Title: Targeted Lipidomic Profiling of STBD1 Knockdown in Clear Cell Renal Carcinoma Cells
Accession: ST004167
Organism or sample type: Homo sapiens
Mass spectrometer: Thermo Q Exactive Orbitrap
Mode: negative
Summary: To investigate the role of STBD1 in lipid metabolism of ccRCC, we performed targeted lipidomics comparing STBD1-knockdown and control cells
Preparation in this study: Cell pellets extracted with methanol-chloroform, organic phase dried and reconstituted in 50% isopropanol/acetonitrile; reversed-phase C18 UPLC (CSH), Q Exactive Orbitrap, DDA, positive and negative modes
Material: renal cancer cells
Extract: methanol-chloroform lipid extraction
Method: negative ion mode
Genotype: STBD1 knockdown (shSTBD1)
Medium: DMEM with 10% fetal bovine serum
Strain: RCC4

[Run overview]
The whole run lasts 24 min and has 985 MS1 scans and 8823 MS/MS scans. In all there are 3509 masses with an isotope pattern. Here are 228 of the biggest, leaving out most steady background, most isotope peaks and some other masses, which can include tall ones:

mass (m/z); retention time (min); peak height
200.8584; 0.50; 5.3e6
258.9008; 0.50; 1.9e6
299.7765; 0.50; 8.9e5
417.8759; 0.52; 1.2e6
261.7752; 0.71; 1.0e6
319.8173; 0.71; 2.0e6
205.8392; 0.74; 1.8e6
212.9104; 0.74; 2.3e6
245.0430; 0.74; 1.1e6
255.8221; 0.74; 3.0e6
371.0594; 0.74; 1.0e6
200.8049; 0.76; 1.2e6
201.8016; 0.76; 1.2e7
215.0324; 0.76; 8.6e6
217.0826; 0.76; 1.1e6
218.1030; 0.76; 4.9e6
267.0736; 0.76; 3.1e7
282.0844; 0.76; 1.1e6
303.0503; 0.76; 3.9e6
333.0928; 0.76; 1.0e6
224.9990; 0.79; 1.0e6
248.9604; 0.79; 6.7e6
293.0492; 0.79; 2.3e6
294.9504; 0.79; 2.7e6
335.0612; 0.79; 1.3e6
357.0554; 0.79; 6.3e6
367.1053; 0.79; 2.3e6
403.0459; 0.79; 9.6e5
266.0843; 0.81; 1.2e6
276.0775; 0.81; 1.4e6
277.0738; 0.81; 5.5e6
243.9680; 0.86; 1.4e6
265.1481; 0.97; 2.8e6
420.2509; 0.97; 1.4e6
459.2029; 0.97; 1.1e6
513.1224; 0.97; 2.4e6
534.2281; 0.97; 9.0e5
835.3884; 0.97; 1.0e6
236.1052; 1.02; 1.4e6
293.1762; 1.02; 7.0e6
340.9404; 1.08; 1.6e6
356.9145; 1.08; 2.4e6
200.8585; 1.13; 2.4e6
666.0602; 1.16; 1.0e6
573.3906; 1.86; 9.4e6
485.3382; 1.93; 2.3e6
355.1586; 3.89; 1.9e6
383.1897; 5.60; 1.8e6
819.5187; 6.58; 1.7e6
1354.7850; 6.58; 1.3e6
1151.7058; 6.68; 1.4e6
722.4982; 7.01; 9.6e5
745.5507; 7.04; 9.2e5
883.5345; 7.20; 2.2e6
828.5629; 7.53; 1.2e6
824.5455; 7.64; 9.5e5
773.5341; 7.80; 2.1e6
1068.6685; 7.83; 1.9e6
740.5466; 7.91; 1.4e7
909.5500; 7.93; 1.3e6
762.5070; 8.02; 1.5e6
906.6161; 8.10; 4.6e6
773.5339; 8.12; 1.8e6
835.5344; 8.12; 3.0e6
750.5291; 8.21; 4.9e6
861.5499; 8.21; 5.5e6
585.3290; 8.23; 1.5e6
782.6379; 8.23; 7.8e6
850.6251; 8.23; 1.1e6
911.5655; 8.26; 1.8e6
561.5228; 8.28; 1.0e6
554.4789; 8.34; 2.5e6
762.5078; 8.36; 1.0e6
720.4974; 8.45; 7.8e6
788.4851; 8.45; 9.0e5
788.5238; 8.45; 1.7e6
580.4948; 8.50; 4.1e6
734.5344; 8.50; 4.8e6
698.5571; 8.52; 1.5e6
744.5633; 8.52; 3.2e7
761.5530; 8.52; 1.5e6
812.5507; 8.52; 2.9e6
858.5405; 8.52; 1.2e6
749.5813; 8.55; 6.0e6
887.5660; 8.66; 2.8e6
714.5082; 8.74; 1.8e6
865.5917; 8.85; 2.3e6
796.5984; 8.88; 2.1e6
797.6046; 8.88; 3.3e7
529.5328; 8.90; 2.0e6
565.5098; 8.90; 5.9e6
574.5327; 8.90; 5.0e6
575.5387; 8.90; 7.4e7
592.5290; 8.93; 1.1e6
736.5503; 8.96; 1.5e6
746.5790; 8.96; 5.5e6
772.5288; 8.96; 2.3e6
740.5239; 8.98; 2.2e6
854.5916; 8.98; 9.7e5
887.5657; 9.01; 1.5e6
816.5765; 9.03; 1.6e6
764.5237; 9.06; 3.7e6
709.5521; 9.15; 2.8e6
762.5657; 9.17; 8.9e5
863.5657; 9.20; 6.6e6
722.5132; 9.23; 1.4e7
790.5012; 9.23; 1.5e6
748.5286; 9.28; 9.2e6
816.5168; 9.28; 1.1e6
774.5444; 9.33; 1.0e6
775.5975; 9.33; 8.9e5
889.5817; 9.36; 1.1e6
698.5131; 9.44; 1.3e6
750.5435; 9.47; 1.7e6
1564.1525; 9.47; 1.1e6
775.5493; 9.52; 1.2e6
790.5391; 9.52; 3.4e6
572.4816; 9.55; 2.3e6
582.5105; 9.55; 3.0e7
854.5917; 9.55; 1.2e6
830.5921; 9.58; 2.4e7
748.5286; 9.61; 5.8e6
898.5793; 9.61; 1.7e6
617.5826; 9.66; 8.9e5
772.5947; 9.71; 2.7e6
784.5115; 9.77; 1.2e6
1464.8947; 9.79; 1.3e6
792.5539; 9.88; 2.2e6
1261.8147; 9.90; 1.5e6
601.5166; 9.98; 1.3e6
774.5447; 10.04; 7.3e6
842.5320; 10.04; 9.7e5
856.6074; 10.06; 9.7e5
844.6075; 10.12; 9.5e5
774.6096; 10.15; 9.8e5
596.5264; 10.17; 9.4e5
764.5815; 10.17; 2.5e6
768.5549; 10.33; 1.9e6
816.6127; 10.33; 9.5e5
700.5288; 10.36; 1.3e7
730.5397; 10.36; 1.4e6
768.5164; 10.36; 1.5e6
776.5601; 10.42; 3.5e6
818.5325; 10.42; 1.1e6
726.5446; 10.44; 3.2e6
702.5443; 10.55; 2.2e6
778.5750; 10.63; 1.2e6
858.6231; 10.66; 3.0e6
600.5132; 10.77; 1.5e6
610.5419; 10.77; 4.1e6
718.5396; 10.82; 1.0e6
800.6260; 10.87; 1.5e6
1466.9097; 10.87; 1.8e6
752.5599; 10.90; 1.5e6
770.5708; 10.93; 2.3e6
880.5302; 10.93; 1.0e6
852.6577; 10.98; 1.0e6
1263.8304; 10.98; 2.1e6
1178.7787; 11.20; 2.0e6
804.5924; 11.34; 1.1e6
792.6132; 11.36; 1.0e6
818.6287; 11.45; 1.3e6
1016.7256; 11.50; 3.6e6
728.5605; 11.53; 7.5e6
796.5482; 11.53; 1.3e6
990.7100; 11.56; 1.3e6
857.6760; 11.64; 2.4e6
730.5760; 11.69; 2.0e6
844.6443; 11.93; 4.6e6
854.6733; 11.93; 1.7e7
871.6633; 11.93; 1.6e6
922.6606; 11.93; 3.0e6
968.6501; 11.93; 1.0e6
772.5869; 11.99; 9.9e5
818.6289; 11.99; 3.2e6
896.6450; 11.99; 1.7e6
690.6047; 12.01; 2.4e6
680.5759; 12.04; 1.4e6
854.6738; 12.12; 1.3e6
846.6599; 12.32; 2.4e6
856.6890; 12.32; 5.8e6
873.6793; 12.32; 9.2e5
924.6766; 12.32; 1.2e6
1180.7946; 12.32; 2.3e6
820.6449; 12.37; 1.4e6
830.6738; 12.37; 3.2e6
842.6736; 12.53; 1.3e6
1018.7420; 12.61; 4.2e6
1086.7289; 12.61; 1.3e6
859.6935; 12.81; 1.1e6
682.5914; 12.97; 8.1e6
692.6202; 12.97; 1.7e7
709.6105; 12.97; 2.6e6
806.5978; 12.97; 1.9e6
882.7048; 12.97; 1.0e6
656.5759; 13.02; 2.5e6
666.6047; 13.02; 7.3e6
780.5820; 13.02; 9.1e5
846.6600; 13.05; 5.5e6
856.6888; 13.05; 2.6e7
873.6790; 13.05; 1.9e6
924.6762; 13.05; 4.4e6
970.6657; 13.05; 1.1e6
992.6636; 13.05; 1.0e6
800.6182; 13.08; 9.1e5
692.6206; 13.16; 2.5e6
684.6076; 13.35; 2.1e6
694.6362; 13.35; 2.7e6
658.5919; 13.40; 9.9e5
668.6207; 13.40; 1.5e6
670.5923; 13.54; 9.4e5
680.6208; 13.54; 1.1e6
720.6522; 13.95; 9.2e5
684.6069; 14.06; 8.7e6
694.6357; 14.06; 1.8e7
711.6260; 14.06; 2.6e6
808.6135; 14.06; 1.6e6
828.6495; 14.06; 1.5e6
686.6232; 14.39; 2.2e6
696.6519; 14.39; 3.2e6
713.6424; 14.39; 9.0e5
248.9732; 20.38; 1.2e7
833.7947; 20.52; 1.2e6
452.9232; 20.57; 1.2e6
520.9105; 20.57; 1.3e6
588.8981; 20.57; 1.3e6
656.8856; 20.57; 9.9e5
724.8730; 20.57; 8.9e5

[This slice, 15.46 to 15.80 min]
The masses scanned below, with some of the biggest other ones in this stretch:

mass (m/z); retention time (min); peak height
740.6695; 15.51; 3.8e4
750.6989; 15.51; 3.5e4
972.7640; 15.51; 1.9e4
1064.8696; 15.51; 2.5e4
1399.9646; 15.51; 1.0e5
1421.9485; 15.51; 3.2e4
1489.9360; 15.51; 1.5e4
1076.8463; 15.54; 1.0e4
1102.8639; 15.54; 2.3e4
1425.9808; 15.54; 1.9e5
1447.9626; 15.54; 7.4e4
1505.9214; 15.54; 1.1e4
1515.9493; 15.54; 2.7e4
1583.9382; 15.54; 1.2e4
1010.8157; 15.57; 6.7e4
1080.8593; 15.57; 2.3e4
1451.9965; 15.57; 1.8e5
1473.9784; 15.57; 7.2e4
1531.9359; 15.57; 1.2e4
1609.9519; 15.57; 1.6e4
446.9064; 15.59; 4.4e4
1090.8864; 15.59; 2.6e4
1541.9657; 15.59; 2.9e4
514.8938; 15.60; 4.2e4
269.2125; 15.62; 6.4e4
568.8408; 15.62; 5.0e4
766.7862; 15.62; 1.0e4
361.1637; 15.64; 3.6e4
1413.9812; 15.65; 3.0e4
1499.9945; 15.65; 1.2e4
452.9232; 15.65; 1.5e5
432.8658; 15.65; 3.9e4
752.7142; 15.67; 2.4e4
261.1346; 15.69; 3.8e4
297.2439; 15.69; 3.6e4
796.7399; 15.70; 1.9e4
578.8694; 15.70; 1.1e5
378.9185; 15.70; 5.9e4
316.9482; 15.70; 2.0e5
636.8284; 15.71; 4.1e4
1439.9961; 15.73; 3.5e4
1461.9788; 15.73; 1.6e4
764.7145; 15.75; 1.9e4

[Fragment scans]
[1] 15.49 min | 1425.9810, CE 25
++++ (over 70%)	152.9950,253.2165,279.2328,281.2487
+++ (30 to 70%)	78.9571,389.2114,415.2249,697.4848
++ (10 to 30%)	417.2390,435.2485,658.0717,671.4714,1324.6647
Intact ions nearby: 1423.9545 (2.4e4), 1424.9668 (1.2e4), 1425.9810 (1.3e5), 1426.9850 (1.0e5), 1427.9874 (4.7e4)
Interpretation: Tentative composition C79H143O17P2-. Likely class: Glycerophospholipids.
Peak assignments:
- m/z 415.2249 C21H36O6P-
- m/z 389.2114 C26H29O3-
- m/z 281.2487 C18H33O2-
- m/z 279.2328 C18H31O2-
- m/z 253.2165 C16H29O2-
- m/z 152.9950 C3H6O5P-

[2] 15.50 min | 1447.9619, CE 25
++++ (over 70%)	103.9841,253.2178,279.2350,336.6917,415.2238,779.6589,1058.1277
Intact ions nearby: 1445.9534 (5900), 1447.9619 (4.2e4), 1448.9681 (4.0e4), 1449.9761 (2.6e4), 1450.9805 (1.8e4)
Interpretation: Tentative composition C79H142NaO17P2-. This ion alone may not settle the call. Much of the strong signal is not assigned to this ion.

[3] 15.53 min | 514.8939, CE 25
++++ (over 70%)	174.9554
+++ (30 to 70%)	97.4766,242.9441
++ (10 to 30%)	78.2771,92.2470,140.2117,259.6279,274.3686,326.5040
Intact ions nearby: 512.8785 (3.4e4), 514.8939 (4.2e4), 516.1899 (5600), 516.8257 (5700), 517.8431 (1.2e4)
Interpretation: Likely inorganic or metal-containing ion. A better scan would help confirm this.

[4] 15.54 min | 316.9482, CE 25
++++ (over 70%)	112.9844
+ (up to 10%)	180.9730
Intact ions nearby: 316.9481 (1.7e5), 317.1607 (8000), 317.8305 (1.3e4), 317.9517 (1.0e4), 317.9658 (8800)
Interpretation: Probably not a sample metabolite as such: salt cluster ion, C5HO6F6Na2-.

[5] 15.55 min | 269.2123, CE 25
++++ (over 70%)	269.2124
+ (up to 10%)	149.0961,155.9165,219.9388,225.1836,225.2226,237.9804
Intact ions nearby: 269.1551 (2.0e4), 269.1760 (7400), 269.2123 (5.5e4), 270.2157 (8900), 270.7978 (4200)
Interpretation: Tentative composition C16H29O3-.

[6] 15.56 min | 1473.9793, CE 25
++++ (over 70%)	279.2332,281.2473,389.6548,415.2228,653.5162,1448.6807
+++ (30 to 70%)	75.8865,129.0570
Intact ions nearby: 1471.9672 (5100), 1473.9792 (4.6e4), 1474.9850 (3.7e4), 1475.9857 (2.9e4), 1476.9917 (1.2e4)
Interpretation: Tentative composition C81H144NaO17P2-. This ion alone may not settle the call.

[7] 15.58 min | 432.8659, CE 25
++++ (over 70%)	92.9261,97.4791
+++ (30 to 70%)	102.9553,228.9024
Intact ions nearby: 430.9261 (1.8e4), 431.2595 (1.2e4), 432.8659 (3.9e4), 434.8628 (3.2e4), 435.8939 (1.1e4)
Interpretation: Likely inorganic or metal-containing ion.

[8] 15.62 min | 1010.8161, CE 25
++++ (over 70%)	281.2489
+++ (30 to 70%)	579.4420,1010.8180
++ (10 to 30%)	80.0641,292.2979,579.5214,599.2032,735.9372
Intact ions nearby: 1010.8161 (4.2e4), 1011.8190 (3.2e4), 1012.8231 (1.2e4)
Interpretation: Tentative composition C59H113NO9P-.
Peak assignments:
- m/z 1010.8180 C59H113NO9P- precursor
- m/z 579.4420 C34H62NO4P-•
- m/z 281.2489 C18H33O2-
Candidates for C59H114NO9P [M-H]-, with the chance of each:
- CCCCCCCCCCCC=CCCCCC(=O)OCC(COP(=O)(O)OCCNC(=O)CCCCC)OC(=O)CCCCCCCCCCCCCCCCCCCCCCCCCCCCC (0.05)
- CCCCCCC=CCCCCCCCCCC(=O)OCC(COP(=O)(O)OCCNC(=O)CCCCC)OC(=O)CCCCCCCCCCCCCCCCCCCCCCCCCCCCC (0.04)
- CCCCCCCCCCCC=CCCCCC(=O)OCC(COP(=O)(O)OCCNC(=O)CCCCCCC)OC(=O)CCCCCCCCCCCCCCCCCCCCCCCCCCC (0.03)
- none of these (0.88)

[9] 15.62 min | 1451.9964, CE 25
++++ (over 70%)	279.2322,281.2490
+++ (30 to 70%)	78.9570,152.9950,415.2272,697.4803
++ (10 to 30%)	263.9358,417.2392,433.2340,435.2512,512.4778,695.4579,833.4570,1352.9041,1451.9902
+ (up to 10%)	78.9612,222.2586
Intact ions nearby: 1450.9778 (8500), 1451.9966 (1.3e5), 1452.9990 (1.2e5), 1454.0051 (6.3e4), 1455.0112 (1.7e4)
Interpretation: Tentative composition C81H145O17P2-.
Peak assignments:
- m/z 1451.9902 C81H145O17P2- precursor
- m/z 435.2512 C21H40O7P-
- m/z 415.2272 C28H31O3-
- m/z 281.2490 C18H33O2-
- m/z 279.2322 C18H31O2-
- m/z 152.9950 C3H6O5P-

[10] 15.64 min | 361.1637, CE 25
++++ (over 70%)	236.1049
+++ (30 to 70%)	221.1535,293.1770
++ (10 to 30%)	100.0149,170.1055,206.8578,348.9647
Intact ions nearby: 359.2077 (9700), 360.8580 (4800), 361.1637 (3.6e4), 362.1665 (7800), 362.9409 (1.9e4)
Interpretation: Tentative composition C18H26NaO6-. This ion alone may not settle the call.

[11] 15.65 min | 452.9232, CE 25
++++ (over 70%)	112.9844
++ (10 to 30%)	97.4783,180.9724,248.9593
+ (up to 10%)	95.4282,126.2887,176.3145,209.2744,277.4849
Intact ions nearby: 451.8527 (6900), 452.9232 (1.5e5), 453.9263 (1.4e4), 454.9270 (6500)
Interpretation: Likely inorganic or metal-containing ion.

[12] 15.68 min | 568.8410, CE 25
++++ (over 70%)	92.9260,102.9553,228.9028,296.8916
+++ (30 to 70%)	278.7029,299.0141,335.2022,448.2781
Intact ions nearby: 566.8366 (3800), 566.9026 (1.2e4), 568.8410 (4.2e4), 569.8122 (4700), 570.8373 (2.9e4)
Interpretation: Likely inorganic or metal-containing ion.

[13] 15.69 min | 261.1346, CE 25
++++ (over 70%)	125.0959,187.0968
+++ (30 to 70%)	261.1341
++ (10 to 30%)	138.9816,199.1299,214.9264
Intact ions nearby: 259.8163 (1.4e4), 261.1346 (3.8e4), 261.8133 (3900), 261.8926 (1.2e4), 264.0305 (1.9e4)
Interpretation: Tentative composition C12H21O6-.

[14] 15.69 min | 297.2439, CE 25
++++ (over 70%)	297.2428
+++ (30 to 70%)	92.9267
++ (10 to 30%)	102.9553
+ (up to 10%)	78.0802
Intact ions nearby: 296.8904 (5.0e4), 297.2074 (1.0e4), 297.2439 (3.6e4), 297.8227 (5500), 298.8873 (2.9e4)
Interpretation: Tentative composition C18H33O3-. The spectrum may be mixed.

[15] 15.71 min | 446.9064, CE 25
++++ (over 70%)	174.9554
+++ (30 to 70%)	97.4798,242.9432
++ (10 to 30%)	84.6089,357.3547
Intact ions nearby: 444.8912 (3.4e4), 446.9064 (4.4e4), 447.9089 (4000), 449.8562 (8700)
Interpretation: Likely inorganic or metal-containing ion. A better scan would help confirm this.

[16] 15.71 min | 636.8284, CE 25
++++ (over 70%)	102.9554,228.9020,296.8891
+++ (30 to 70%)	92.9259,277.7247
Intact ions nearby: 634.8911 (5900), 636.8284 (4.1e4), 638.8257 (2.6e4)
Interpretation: Likely inorganic or metal-containing ion.

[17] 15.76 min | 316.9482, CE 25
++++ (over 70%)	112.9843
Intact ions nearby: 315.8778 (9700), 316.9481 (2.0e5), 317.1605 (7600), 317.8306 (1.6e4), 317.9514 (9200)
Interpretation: Probably not a sample metabolite as such: salt cluster ion, C5HO6F6Na2-. A better scan would help confirm this.

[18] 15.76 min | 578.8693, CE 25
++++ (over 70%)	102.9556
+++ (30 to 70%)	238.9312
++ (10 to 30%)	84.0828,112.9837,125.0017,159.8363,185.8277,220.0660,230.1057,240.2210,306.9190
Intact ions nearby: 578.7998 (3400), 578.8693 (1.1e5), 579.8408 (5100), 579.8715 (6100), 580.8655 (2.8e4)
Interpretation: Likely inorganic or metal-containing ion.

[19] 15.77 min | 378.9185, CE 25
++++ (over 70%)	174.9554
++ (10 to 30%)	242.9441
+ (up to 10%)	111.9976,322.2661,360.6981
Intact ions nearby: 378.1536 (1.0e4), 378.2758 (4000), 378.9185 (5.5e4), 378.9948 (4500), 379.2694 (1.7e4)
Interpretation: Likely inorganic or metal-containing ion.

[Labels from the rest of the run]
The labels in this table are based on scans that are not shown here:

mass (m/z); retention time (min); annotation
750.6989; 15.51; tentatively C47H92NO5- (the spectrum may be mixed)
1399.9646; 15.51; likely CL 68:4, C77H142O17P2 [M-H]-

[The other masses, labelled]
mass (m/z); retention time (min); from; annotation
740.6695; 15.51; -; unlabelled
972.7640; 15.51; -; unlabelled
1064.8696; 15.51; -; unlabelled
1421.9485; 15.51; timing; probably [M+Na-2H]- of the molecule that gives 1399.9646 (likely CL 68:4)
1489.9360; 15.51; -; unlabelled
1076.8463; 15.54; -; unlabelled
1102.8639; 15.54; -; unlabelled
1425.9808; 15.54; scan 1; tentatively C79H143O17P2-
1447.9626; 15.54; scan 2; tentatively C79H142NaO17P2- (the spectrum may be mixed)
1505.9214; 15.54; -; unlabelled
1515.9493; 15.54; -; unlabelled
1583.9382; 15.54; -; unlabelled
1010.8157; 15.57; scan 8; tentatively C59H113NO9P-
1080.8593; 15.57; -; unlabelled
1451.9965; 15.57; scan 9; tentatively C81H145O17P2-
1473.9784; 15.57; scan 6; tentatively C81H144NaO17P2-
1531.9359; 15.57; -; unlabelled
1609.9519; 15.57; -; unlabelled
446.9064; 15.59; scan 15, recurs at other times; probably an inorganic or metal-containing ion (perhaps background, or a peak's tail)
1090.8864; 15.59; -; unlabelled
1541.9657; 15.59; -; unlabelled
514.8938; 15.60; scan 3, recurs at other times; probably an inorganic or metal-containing ion (perhaps background, or a peak's tail)
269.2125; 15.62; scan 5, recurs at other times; tentatively C16H29O3- (perhaps background, or a peak's tail)
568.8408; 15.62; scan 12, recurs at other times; probably an inorganic or metal-containing ion (perhaps background, or a peak's tail)
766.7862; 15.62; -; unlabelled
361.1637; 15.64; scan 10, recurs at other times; tentatively C18H26NaO6- (perhaps background, or a peak's tail)
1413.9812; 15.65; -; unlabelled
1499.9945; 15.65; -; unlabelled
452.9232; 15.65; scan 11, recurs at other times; probably an inorganic or metal-containing ion (perhaps background, or a peak's tail)
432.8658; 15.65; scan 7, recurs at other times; probably an inorganic or metal-containing ion (perhaps background, or a peak's tail)
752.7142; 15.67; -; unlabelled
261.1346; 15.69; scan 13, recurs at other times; tentatively C12H21O6- (perhaps background, or a peak's tail)
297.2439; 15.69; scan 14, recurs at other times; tentatively C18H33O3- (the spectrum may be mixed) (perhaps background, or a peak's tail)
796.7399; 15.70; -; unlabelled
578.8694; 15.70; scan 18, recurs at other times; probably an inorganic or metal-containing ion (perhaps background, or a peak's tail)
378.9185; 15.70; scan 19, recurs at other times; probably an inorganic or metal-containing ion (perhaps background, or a peak's tail)
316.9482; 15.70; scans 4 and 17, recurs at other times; probably a salt cluster ion (perhaps background, or a peak's tail)
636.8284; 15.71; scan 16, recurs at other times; probably an inorganic or metal-containing ion (perhaps background, or a peak's tail)
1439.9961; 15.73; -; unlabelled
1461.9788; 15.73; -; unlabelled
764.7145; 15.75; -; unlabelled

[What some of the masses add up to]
- At 15.51 min, 2 masses probably come from one molecule, likely CL 68:4 (C77H142O17P2): 1399.9646 [M-H]- and 1421.9485 [M+Na-2H]-.